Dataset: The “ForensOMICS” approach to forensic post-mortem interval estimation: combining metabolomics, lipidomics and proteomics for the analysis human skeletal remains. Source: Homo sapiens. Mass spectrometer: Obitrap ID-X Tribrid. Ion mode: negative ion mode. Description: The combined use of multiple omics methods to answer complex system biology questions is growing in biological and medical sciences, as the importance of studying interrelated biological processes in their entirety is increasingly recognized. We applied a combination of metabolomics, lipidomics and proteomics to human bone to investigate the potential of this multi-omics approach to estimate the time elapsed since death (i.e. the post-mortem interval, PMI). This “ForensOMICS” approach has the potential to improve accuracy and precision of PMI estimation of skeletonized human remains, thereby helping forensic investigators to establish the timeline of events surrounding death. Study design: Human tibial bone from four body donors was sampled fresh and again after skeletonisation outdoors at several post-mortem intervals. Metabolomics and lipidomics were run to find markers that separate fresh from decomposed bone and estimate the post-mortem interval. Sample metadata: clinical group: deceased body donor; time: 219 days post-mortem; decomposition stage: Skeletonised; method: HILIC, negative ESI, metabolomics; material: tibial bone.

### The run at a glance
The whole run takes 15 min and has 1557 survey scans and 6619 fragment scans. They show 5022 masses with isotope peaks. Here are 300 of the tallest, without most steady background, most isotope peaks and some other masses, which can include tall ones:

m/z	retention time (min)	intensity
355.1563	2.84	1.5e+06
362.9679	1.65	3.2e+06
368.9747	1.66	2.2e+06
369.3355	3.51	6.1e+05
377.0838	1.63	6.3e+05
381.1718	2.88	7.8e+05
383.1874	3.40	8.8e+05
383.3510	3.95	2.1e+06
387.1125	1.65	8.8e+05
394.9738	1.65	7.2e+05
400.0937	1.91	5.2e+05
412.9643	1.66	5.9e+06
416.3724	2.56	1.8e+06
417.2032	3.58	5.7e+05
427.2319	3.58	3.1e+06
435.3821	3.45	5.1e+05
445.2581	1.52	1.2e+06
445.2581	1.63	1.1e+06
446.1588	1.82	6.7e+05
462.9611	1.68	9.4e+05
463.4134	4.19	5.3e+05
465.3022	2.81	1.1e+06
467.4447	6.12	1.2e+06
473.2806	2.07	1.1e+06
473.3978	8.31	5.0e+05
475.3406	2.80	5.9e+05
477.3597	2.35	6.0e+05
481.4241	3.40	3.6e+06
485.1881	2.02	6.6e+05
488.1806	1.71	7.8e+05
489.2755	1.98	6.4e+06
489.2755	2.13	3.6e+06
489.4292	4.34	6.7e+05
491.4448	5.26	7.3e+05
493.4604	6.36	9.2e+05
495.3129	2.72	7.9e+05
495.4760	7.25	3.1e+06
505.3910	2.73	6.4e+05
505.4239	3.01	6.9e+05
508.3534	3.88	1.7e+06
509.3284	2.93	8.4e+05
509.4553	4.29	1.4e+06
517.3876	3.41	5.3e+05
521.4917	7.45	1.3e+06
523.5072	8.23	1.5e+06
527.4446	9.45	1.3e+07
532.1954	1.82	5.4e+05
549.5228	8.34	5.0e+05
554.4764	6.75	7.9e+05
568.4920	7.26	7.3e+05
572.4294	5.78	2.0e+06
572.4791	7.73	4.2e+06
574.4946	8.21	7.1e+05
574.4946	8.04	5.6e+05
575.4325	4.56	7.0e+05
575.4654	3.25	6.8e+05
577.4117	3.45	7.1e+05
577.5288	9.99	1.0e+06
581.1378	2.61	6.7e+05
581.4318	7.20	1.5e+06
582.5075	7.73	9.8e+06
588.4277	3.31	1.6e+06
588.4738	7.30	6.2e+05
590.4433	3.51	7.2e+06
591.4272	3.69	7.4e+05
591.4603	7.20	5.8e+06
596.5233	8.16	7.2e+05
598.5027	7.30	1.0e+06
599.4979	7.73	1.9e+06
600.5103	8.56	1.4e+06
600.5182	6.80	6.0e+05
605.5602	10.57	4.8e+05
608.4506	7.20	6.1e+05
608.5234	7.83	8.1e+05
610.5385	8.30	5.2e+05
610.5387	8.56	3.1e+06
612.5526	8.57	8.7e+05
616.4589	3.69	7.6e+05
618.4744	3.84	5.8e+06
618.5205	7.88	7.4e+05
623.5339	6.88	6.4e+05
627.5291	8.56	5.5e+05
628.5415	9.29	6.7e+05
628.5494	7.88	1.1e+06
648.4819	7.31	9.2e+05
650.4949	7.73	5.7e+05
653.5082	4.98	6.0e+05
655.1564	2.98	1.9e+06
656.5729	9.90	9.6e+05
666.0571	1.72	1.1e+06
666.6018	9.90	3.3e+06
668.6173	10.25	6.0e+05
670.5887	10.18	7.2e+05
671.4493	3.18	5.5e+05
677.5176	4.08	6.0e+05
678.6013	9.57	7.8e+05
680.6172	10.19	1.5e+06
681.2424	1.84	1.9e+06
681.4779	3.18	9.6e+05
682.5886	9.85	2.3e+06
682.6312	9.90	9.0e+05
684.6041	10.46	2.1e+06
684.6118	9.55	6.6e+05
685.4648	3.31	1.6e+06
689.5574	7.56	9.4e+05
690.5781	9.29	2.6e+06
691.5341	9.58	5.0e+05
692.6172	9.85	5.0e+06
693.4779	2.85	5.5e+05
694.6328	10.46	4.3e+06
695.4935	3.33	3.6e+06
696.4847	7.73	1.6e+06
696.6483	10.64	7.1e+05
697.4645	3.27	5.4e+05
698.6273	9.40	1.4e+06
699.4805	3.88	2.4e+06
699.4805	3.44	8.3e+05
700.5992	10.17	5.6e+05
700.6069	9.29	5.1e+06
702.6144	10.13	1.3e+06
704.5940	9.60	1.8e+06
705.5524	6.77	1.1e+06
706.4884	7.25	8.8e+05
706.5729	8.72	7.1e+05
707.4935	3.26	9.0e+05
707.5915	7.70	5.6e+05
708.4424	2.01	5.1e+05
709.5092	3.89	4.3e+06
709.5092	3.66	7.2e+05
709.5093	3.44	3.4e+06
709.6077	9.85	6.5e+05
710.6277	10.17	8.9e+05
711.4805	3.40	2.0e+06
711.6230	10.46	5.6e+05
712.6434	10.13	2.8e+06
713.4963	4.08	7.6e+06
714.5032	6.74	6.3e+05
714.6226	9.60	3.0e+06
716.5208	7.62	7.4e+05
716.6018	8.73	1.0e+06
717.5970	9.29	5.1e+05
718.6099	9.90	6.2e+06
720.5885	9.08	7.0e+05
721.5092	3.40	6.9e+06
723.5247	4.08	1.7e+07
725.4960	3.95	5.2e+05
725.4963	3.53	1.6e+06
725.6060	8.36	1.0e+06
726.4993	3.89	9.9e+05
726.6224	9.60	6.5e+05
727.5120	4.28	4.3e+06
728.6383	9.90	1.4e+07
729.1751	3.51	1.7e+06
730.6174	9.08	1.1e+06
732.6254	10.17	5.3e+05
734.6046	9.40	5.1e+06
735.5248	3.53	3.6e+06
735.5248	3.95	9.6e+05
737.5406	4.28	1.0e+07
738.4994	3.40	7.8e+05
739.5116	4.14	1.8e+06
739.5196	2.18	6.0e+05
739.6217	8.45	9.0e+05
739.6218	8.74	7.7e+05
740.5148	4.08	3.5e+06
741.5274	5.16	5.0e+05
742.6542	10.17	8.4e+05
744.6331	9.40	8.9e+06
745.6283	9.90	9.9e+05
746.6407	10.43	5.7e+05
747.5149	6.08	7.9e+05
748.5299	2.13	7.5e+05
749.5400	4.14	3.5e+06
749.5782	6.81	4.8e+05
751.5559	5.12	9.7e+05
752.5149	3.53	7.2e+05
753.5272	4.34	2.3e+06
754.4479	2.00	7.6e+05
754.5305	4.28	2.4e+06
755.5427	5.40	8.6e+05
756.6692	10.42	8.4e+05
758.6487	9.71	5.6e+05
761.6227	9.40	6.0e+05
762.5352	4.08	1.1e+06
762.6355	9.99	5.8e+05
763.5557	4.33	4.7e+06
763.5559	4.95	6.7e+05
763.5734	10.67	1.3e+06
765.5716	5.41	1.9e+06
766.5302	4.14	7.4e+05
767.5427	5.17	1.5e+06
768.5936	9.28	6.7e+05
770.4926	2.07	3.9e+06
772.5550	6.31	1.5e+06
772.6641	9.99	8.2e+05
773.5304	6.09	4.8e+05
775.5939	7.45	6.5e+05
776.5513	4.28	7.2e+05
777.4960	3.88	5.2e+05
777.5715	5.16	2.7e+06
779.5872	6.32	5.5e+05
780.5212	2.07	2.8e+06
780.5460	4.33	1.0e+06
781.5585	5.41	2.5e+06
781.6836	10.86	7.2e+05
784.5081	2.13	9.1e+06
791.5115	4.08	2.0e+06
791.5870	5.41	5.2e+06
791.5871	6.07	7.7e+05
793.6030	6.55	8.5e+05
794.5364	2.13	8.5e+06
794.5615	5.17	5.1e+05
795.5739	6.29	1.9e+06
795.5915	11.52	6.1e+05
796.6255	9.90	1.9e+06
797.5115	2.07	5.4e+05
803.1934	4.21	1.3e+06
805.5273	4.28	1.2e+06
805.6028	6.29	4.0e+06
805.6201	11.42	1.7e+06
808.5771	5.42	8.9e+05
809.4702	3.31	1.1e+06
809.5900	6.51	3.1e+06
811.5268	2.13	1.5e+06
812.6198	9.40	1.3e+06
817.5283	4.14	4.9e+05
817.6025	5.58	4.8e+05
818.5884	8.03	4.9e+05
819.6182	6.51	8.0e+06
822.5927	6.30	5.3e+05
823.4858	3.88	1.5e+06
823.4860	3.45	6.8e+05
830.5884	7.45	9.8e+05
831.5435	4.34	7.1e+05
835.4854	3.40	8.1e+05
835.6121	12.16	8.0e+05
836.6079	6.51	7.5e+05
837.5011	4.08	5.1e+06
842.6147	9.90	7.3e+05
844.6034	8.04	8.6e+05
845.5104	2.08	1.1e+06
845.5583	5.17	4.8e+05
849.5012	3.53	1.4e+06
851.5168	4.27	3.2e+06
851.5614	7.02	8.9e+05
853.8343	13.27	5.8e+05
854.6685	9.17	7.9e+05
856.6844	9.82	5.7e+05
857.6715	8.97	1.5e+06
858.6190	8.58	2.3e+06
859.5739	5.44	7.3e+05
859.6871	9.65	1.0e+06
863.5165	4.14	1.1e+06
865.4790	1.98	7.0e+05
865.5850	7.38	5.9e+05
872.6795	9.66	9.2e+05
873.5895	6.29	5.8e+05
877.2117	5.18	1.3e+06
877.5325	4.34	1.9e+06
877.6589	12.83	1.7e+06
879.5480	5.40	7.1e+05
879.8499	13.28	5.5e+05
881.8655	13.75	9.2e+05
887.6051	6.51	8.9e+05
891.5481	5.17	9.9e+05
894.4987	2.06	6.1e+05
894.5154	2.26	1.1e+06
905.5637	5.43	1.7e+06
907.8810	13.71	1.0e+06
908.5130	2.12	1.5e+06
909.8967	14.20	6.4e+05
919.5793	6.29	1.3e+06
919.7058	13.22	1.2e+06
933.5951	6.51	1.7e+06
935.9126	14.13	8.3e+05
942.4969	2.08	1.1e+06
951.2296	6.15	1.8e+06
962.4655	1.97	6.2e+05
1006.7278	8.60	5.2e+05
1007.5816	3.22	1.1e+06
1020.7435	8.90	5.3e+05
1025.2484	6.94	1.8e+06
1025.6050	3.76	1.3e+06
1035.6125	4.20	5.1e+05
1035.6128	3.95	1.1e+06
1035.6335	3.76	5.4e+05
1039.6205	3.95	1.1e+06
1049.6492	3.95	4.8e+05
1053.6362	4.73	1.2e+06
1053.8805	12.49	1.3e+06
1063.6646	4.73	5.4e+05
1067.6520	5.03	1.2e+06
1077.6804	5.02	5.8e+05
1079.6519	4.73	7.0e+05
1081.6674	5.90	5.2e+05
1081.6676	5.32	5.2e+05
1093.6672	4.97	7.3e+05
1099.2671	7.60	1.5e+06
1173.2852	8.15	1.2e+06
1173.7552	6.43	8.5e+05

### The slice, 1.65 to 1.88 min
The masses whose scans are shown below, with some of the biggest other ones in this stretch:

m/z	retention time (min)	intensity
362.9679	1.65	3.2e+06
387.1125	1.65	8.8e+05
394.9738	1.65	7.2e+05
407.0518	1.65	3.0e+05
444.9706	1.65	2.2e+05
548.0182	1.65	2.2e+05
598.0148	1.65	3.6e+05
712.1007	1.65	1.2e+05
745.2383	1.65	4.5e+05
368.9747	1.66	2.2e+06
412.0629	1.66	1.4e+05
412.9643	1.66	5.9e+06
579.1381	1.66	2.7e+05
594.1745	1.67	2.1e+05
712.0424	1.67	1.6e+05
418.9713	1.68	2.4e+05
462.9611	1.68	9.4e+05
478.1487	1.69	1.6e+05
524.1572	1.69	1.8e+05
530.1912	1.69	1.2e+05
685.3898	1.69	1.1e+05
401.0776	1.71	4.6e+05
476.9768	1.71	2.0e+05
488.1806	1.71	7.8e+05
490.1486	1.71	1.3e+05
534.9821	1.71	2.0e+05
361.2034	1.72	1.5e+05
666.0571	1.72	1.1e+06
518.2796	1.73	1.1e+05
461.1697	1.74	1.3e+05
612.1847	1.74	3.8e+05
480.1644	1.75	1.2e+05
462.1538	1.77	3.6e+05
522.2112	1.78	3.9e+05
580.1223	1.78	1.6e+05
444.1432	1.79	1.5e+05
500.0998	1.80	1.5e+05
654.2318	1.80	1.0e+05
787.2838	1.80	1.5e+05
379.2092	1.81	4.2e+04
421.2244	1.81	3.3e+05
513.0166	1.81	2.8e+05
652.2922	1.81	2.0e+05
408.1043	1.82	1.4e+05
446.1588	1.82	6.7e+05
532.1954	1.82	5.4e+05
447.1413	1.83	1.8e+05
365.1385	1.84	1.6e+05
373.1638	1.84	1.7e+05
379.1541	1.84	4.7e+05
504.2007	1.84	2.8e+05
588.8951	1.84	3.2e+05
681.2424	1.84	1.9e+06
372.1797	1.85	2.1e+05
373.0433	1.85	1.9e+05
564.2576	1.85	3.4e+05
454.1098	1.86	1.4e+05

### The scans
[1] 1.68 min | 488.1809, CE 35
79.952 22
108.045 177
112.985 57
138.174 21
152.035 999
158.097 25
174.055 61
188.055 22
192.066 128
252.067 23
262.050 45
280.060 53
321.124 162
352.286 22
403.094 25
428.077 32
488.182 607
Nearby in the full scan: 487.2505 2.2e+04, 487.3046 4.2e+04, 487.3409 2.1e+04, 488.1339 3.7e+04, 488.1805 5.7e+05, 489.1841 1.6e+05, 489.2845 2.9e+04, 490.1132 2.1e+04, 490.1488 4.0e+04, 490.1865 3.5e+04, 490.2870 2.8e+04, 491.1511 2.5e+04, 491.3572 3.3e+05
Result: C27H26N3O6-; most likely C27H27N3O6 as [M-H]-. No structure assigned. (p = 0.87)

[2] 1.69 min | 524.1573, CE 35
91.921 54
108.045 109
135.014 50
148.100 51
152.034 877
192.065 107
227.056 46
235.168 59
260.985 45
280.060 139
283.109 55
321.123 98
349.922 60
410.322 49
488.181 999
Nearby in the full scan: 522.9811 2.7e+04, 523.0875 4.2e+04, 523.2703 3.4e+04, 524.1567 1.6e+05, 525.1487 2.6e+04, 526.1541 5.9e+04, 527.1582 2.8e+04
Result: Elutes with scan 1, and the two masses fit one molecule, C27H27N3O6, as [M-H]- there and [M+Cl]- here. That would make the ion C27H27ClN3O6-.

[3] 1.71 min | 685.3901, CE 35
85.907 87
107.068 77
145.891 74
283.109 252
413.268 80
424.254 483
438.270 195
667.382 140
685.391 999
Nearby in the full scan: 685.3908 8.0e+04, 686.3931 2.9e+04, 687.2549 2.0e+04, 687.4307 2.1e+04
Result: Losses from the precursor: H2O to 667.382.

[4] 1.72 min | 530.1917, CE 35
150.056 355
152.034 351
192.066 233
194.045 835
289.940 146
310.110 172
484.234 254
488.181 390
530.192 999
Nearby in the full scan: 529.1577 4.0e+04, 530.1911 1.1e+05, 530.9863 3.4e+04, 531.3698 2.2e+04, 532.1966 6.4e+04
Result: Losses from the precursor: C2H2O to 488.181. Ranked ion formulas (unconfirmed): C20H38NO11P2-, score 0.23.

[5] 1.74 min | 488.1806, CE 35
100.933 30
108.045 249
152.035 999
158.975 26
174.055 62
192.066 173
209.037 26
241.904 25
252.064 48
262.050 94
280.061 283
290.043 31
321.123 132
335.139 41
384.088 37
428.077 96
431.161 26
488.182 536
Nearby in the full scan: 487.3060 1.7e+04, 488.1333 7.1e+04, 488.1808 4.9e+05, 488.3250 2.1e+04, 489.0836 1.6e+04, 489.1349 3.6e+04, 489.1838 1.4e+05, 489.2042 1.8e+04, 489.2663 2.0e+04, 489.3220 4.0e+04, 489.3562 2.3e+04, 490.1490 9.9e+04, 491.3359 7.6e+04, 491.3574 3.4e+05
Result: C27H26N3O6-; most likely C27H27N3O6 as [M-H]-. No structure assigned. (p = 0.87)

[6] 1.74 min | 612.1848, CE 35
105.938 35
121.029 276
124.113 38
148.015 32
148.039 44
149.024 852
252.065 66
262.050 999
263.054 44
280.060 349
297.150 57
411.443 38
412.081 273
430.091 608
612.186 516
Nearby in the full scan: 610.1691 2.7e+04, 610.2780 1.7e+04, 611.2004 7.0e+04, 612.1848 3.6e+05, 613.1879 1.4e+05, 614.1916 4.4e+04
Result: Ranked ion formulas (unconfirmed): C27H35NO13P-, score 0.40.

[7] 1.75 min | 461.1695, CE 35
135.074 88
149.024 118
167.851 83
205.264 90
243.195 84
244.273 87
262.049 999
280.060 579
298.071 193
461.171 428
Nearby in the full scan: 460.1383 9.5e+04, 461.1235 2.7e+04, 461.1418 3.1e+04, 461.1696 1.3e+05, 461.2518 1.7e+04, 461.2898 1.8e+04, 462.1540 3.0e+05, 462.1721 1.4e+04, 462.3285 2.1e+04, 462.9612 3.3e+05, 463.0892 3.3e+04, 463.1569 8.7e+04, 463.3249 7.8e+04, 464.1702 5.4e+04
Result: Ranked ion formulas (unconfirmed): C24H27F2N2O3S-, score 0.51. The first would be C24H28F2N2O3S as [M-H]-.

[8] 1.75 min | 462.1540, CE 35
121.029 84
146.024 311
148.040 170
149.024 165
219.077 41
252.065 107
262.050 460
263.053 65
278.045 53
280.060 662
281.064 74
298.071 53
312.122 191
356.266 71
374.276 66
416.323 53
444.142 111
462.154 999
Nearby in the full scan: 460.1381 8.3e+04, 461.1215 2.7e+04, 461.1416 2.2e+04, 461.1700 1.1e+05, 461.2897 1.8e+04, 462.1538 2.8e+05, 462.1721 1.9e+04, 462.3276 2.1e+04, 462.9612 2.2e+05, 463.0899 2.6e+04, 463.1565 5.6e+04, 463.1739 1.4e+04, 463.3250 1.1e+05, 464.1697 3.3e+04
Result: Losses from the precursor: H2O to 444.142. Tentative composition C26H24NO7-. (p = 0.85)

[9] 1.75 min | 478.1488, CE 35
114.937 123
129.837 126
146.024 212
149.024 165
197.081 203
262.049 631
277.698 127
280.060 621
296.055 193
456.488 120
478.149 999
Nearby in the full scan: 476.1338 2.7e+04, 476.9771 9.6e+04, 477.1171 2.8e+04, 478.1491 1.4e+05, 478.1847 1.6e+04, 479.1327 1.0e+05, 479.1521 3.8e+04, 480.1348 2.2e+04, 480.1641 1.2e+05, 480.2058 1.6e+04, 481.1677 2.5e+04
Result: Ranked ion formulas (unconfirmed): C26H24NO8-, score 0.26.

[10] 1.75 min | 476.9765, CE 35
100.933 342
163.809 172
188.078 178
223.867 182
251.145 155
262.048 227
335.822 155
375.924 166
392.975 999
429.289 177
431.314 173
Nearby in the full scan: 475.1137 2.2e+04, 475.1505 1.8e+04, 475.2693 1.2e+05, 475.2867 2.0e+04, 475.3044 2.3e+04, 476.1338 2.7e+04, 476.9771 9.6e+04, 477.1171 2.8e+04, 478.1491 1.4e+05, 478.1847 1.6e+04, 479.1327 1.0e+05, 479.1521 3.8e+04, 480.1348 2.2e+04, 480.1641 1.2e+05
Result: Likely inorganic or metal-containing ion. (p = 0.65)

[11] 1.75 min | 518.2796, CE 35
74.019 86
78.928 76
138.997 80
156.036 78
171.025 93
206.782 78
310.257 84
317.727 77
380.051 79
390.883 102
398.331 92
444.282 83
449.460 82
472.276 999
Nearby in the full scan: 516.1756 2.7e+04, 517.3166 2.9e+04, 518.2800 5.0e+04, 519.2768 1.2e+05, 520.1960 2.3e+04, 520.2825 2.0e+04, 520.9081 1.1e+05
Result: Losses from the precursor: CH2O2 to 472.276. Tentative composition C22H40N5O9-. This ion alone may not settle the call. (p = 0.87)

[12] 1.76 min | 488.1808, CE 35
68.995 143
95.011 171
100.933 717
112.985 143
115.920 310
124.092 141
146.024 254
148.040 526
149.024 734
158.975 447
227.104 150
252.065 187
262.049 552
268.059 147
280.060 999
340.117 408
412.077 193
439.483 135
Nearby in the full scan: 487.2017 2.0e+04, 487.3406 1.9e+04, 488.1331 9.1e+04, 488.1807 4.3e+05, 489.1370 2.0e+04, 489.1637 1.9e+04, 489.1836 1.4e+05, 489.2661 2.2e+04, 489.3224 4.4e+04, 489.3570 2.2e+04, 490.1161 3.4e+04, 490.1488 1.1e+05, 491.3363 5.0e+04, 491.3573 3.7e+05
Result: Tentative composition C27H26N3O6-. A better scan would help confirm this. (p = 0.78)

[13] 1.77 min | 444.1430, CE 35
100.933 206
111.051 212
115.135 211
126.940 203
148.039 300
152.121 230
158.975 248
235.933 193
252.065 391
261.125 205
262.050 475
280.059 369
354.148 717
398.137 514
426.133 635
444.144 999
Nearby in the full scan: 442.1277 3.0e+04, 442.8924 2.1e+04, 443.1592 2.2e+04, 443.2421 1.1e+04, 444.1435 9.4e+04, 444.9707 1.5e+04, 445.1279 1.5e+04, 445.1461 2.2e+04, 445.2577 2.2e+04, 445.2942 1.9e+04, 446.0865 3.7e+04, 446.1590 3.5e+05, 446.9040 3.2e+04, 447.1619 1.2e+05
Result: Appears at about the same time as scan 8, whose fragments include this mass, so it may be a piece broken off in the ion source. Going by this scan only: Losses from the precursor: H2O to 426.133, CH2O2 to 398.137. Tentative composition C26H22NO6-. This ion alone may not settle the call. (p = 0.81)

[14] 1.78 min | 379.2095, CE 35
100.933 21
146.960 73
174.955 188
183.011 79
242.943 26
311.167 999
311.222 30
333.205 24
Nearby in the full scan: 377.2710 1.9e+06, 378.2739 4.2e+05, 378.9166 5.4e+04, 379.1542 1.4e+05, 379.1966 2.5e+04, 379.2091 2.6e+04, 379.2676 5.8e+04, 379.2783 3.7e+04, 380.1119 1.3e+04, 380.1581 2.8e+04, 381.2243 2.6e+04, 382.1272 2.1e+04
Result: Ranked ion formulas (unconfirmed): C21H31O6-, score 0.21. The spectrum may be mixed.

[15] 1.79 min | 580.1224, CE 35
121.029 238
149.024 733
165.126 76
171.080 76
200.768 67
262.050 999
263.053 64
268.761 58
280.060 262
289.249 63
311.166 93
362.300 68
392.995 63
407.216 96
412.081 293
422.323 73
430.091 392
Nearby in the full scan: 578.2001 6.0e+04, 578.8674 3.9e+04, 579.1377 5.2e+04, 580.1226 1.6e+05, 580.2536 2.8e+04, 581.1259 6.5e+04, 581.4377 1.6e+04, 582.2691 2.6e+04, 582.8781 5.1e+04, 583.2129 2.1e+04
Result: Ranked ion formulas (unconfirmed): C32H22NO10-, score 0.46.

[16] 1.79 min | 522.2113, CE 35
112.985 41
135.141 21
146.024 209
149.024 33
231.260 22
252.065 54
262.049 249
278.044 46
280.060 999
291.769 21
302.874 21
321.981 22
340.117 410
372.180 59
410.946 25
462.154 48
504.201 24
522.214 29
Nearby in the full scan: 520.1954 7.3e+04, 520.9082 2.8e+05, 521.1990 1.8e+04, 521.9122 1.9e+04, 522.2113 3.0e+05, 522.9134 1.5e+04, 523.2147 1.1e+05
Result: Ranked ion formulas (unconfirmed): C29H32NO8-, score 0.62. The first would be C29H33NO8 as [M-H]-.

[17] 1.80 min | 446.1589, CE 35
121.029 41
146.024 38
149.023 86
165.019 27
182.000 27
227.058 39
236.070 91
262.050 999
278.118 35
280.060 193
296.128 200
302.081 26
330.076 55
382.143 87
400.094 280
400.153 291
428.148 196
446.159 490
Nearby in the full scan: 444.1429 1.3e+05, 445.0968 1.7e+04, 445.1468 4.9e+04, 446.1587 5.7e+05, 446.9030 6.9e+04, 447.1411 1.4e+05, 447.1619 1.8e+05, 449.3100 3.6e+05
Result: Losses from the precursor: H2O to 428.148, CH2O2 to 400.153. Tentative composition C26H24NO6-. (p = 0.55)

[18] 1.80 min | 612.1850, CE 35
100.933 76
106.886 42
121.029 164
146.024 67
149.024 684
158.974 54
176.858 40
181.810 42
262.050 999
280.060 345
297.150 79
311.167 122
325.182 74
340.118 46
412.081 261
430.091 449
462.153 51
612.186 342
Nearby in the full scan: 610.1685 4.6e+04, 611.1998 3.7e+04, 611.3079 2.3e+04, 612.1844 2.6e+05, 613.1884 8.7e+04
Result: Ranked ion formulas (unconfirmed): C34H30NO10-, score 0.18.

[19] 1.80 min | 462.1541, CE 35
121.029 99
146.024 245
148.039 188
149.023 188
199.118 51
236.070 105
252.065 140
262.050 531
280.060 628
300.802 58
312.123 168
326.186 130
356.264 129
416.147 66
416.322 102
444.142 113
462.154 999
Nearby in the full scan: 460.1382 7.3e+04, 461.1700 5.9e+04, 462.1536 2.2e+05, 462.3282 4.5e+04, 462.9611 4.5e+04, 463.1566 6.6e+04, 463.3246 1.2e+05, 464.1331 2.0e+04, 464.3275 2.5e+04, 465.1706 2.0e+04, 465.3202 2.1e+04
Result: Losses from the precursor: H2O to 444.142, CH2O2 to 416.147. Tentative composition C26H24NO7-. (p = 0.85)

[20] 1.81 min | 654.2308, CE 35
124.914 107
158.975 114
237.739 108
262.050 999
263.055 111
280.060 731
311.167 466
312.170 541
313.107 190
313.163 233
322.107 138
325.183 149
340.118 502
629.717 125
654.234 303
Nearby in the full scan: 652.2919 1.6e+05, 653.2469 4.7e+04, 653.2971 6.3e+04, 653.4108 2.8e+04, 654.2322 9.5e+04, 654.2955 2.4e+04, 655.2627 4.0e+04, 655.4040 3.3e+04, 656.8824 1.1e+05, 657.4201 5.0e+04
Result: Ranked ion formulas (unconfirmed): C37H36NO10-, score 0.16.

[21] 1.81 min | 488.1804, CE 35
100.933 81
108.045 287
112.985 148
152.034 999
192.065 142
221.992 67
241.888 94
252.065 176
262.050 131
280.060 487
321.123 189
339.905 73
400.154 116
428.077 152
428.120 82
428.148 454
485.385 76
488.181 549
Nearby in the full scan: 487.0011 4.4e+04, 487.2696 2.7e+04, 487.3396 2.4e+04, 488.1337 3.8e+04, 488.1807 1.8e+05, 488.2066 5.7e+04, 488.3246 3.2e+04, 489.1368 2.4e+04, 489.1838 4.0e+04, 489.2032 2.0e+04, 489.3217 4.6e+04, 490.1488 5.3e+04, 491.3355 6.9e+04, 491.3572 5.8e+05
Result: C27H26N3O6-; most likely C27H27N3O6 as [M-H]-. No structure assigned. (p = 0.72)

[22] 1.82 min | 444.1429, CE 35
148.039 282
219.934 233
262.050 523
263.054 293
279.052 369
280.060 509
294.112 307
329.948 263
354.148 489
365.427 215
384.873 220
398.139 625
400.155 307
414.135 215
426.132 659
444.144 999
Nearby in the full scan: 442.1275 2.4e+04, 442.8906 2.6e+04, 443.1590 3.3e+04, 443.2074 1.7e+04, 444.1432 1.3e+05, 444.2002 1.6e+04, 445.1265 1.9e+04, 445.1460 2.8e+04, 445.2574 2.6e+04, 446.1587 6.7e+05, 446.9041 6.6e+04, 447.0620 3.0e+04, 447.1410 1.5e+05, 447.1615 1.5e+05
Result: Appears at about the same time as scan 8, whose fragments include this mass, so it may be a piece formed before the scan. From this scan alone: Losses from the precursor: H2O to 426.132, CO2 to 400.155, CH2O2 to 398.139. Tentative composition C26H22NO6-. This ion alone may not settle the call. (p = 0.82)

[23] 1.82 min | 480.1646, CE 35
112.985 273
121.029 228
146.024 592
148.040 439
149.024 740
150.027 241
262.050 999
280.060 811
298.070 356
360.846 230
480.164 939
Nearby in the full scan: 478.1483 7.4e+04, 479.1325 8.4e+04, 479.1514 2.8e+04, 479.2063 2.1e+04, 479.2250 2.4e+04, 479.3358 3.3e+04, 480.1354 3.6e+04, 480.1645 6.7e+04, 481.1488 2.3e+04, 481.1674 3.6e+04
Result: Tentative composition C26H26NO8-. This ion alone may not settle the call. (p = 0.73)

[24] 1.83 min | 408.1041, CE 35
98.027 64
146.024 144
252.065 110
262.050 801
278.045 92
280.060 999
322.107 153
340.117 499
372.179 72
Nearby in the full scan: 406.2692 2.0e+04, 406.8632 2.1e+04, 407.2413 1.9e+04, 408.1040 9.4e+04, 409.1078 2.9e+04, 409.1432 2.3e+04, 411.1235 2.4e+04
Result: Ranked ion formulas (unconfirmed): C17H18N3O9-, score 0.54. The first would be C17H19N3O9 as [M-H]-.

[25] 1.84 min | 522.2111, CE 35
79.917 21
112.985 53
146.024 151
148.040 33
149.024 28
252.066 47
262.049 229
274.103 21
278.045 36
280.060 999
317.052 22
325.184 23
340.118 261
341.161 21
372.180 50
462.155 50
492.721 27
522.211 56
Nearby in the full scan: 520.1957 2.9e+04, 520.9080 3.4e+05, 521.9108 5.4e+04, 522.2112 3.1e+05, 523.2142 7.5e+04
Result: Ranked ion formulas (unconfirmed): C29H32NO8-, score 0.32.

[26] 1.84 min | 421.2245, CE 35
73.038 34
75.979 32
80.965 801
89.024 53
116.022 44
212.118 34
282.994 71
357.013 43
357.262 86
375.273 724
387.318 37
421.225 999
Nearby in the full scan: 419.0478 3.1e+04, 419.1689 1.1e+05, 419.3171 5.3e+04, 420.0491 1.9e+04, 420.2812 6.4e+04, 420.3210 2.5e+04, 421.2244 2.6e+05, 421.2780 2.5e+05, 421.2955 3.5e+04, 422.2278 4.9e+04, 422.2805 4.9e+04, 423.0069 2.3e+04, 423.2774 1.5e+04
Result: C20H37O7S-; most likely C20H38O7S as [M-H]-. No structure assigned. (p = 0.85) The spectrum may be mixed.
Possible structures for C20H38O7S [M-H]- (probability):
  26% Docusate, CCCCC(CC)COC(=O)CC(C(=O)OCC(CC)CCCC)S(=O)(=O)O
  10% 1,4-dioctoxy-1,4-dioxobutane-2-sulfonic acid, CCCCCCCCOC(=O)CC(C(=O)OCCCCCCCC)S(=O)(=O)O
  8% 2,3-bis(2-ethylhexyl)-2-sulfobutanedioic acid, CCCCC(CC)CC(C(=O)O)C(CC(CC)CCCC)(C(=O)O)S(=O)(=O)O
  56% none of these

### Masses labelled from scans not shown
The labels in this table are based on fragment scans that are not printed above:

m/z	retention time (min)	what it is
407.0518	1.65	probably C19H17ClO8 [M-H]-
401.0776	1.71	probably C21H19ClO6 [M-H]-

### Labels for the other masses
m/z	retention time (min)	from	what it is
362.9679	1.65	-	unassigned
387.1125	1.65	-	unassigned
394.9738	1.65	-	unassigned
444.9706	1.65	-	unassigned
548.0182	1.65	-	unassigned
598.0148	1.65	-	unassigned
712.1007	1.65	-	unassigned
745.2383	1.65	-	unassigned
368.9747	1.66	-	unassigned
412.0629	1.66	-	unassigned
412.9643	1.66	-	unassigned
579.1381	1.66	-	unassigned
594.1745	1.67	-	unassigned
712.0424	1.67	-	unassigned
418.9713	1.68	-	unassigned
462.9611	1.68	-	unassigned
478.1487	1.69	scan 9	unassigned
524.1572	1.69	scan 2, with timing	probably [M+Cl]- of the molecule that gives 488.1806 (C27H27N3O6)
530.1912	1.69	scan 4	unassigned
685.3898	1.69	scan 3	unassigned
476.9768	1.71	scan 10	probably an inorganic or metal-containing ion
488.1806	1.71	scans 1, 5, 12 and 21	probably C27H27N3O6 [M-H]-
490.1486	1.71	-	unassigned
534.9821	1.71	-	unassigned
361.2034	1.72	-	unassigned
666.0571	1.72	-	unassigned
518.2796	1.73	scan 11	tentatively C22H40N5O9-
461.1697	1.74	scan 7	unassigned
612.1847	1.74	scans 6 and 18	unassigned
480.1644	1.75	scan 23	tentatively C26H26NO8-
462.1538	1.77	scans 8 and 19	tentatively C26H24NO7-
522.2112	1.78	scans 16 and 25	unassigned
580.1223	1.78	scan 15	unassigned
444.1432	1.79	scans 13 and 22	tentatively C26H22NO6-
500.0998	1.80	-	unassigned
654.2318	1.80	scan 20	unassigned
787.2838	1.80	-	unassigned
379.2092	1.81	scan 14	unassigned
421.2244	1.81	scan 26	probably C20H38O7S [M-H]- (the spectrum may be mixed)
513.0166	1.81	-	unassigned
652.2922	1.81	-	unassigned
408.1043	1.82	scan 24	unassigned
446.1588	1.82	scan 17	tentatively C26H24NO6-
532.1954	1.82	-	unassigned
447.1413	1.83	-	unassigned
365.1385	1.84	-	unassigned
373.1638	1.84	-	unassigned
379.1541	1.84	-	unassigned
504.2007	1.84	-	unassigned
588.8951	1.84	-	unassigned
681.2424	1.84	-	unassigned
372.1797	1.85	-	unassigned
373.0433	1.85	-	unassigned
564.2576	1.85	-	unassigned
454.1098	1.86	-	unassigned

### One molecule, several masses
- At 1.71 min, 2 masses probably come from one molecule, C27H27N3O6: 488.1806 [M-H]- and 524.1572 [M+Cl]-.